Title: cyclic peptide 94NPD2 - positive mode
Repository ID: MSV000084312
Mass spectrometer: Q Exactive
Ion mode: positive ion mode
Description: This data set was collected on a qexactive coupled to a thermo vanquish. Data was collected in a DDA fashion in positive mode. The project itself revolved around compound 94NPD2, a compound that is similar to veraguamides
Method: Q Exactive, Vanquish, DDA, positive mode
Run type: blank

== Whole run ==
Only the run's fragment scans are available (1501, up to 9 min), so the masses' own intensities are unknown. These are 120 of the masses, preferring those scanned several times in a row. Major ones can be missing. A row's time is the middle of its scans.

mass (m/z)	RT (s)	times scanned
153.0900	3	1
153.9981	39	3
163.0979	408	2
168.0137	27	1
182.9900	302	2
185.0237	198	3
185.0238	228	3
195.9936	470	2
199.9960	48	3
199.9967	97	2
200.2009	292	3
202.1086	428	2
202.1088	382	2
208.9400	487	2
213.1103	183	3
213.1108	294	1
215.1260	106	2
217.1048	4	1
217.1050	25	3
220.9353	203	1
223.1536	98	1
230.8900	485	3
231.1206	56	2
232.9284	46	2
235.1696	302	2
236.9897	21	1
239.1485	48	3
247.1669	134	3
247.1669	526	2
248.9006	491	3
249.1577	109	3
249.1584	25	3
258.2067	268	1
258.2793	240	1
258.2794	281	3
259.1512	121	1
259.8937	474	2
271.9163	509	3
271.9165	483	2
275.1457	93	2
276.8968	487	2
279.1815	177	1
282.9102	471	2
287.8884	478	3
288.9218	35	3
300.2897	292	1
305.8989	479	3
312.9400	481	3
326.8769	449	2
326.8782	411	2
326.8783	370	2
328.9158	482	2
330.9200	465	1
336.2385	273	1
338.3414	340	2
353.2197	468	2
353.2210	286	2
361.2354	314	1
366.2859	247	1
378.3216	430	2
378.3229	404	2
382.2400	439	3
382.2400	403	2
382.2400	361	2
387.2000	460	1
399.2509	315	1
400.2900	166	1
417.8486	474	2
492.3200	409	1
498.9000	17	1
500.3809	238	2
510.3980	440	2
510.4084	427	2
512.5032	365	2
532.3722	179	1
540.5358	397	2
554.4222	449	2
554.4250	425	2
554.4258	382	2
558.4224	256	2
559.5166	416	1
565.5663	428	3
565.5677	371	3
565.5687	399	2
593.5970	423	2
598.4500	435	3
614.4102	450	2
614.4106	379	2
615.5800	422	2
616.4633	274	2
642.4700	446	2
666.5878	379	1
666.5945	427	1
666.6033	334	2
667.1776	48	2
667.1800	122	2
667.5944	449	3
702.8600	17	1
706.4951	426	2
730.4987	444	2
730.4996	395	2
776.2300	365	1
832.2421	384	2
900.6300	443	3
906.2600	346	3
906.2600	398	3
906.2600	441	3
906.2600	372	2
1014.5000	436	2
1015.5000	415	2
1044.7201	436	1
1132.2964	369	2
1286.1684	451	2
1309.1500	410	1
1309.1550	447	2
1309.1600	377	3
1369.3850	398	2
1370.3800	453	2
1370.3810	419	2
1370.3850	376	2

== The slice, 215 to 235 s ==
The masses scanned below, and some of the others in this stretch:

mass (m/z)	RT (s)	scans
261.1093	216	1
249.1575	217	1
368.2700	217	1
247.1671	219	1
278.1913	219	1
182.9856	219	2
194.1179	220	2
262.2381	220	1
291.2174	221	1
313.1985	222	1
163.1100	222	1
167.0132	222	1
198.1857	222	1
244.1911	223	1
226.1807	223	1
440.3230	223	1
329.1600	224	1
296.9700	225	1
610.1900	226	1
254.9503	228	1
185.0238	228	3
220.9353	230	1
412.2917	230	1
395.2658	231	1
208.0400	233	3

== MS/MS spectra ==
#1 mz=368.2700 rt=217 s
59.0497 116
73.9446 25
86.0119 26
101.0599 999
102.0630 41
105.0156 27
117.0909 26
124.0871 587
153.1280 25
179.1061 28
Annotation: Candidate ion formulas, none certain: C23H34N3O+, score 0.51. The first would be C23H33N3O as [M+H]+. If C23H34N3O+: fragment formulas: 124.0871 C6H10N3+, 59.0497 C3H7O+.

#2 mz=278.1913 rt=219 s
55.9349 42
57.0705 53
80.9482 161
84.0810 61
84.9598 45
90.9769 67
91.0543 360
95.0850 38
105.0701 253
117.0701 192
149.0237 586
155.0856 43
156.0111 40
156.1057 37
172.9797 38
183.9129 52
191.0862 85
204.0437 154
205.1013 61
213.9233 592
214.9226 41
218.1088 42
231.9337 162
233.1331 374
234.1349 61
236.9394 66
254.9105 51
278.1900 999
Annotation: Composition C20H24N+; not identified further.

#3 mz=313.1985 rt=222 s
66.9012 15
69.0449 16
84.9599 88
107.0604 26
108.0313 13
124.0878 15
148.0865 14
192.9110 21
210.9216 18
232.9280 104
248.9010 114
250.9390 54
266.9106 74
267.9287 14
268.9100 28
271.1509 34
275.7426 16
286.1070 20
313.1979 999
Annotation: Composition C15H30NaO5+; not identified further. Another ion of the same compound would help confirm this.

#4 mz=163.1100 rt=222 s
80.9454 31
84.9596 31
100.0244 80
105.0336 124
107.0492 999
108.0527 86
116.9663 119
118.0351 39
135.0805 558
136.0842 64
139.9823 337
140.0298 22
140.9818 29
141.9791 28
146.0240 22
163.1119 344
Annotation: Likely formula C11H14O ([M+H]+, ion C11H15O+). (p = 0.88).
Fragment ions:
163.1119 C11H15O+ precursor
135.0805 C9H11O+ (loss of C2H4)
107.0492 C7H7O+ (loss of C4H8)
105.0336 C7H5O+ (loss of C4H10)

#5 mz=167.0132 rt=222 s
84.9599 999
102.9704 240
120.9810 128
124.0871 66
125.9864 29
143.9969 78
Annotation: Likely inorganic or metal-containing ion. (p = 0.80)

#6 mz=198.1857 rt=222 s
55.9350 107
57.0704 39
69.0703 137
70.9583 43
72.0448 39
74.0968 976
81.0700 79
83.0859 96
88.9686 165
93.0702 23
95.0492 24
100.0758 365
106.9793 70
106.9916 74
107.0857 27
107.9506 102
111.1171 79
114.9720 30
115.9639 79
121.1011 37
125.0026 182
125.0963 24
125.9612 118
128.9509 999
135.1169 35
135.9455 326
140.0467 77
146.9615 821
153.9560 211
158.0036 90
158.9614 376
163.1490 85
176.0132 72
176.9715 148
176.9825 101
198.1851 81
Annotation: Likely formula C12H23NO ([M+H]+, ion C12H24NO+). Some main peaks are unassigned, so the spectrum may be mixed.

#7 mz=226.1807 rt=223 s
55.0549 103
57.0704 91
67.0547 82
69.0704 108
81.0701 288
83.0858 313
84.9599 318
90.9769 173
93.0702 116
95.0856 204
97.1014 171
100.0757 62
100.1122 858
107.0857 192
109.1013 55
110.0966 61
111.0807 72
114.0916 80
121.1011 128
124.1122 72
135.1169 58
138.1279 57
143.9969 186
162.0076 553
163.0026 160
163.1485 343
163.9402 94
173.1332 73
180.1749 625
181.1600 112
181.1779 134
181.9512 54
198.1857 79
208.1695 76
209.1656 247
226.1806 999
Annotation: Likely formula C13H23NO2 ([M+H]+, ion C13H24NO2+). A better scan would help confirm this. (p = 0.76).
Fragment ions:
226.1806 C13H24NO2+ precursor
208.1695 C13H22NO+ (loss of H2O)
198.1857 C12H24NO+ (loss of CO)
181.1600 C12H21O+ (loss of CH3NO)
180.1749 C12H22N+ (loss of CH2O2)
173.1332 C13H17+ (loss of 2 H2O + NH3)
163.1485 C12H19+ (loss of CH5NO2)
138.1279 C9H16N+ (loss of C4H8O2)
135.1169 C10H15+ (loss of C3H9NO2)
124.1122 C8H14N+
121.1011 C9H13+
114.0916 C6H12NO+
111.0807 C7H11O+
110.0966 C7H12N+
109.1013 C8H13+
107.0857 C8H11+
100.1122 C6H14N+
100.0757 C5H10NO+
97.1014 C7H13+
95.0856 C7H11+
93.0702 C7H9+
83.0858 C6H11+
81.0701 C6H9+
69.0704 C5H9+
67.0547 C5H7+
57.0704 C4H9+
55.0549 C4H7+

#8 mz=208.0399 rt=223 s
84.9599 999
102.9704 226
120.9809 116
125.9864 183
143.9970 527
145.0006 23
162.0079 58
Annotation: Probably not a sample metabolite as such: calcium adduct ion, CaC7H10N3O2+. (p = 0.80)

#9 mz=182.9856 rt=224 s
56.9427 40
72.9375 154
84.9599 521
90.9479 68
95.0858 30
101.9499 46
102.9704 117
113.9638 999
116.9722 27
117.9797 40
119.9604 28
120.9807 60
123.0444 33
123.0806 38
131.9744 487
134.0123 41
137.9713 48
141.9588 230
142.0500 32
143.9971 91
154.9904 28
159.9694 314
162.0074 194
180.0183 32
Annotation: Likely inorganic or metal-containing ion. (p = 0.80)

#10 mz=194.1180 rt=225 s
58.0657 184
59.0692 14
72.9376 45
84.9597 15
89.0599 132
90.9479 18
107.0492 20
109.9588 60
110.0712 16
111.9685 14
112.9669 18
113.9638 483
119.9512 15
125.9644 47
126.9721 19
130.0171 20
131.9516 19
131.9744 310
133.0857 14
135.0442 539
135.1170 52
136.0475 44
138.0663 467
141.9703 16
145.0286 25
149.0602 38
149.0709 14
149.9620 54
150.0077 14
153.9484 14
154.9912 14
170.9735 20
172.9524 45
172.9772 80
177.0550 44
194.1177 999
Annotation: Likely formula C11H15NO2 ([M+H]+, ion C11H16NO2+). (p = 0.70).
Fragment ions:
194.1177 C11H16NO2+ precursor
149.0602 C9H9O2+ (loss of C2H7N)
135.1170 C10H15+ (loss of CHNO2)
135.0442 C8H7O2+ (loss of C3H9N)
58.0657 C3H8N+

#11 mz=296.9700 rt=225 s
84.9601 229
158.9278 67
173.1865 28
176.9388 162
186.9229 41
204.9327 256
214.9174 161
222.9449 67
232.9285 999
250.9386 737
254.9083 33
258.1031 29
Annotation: Likely inorganic or metal-containing ion. (p = 0.80)

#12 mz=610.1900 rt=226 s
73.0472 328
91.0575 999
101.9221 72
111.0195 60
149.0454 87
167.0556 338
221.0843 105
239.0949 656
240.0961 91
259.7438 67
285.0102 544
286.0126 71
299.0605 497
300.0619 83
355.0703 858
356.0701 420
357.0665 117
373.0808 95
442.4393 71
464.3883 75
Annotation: Likely siloxane background ion. (p = 0.95)

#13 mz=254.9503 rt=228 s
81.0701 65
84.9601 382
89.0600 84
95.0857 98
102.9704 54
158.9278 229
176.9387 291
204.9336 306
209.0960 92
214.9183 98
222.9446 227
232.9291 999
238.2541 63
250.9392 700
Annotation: Likely inorganic or metal-containing ion. (p = 0.80)

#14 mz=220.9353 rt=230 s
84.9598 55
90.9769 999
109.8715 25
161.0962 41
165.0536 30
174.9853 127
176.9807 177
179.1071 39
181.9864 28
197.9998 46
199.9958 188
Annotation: Likely inorganic or metal-containing ion. (p = 0.80)

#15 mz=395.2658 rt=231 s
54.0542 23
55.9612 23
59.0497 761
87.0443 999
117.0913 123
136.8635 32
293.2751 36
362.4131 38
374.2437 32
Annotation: Ion formula probably C19H39O8+. (p = 0.79).
Fragment ions:
117.0913 C6H13O2+
87.0443 C4H7O2+
59.0497 C3H7O+

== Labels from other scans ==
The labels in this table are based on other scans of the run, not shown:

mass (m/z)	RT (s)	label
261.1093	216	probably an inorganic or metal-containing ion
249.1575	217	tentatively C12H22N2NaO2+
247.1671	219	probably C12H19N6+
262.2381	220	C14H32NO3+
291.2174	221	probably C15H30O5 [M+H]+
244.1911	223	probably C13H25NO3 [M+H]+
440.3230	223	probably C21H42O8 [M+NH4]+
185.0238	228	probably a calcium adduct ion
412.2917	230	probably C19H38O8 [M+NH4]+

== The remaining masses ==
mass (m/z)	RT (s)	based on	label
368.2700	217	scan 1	unknown
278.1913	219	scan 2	probably C20H24N+
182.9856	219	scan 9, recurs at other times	probably an inorganic or metal-containing ion (perhaps background, or a peak's tail)
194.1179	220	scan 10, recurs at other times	probably C11H15NO2 [M+H]+ (perhaps background, or a peak's tail)
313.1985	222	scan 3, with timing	probably [M+Na]+ of the molecule that gives 291.2174 (C15H30O5)
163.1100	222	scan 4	probably C11H14O [M+H]+
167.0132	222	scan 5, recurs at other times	probably an inorganic or metal-containing ion (perhaps background, or a peak's tail)
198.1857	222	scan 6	probably C12H23NO [M+H]+ (the spectrum may be mixed)
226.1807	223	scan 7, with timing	probably [M+H-H2O]+ of the molecule that gives 244.1911 (C13H25NO3)
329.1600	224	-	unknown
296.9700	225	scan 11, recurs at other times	probably an inorganic or metal-containing ion (perhaps background, or a peak's tail)
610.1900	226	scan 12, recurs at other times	probably a siloxane background ion (perhaps background, or a peak's tail)
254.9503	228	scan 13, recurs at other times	probably an inorganic or metal-containing ion (perhaps background, or a peak's tail)
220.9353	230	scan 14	probably an inorganic or metal-containing ion
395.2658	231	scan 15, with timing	probably [M+H]+ of the molecule that gives 412.2917 (C19H38O8)
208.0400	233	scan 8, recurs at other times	probably a calcium adduct ion (perhaps background, or a peak's tail)

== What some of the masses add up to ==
- At 221 s, 2 masses probably come from one molecule, C15H30O5: 291.2174 [M+H]+ and 313.1985 [M+Na]+.
- At 223 s, 2 masses probably come from one molecule, C13H25NO3: 244.1911 [M+H]+ and 226.1807 [M+H-H2O]+.
- At 230 s, 2 masses probably come from one molecule, C19H38O8: 412.2917 [M+NH4]+ and 395.2658 [M+H]+.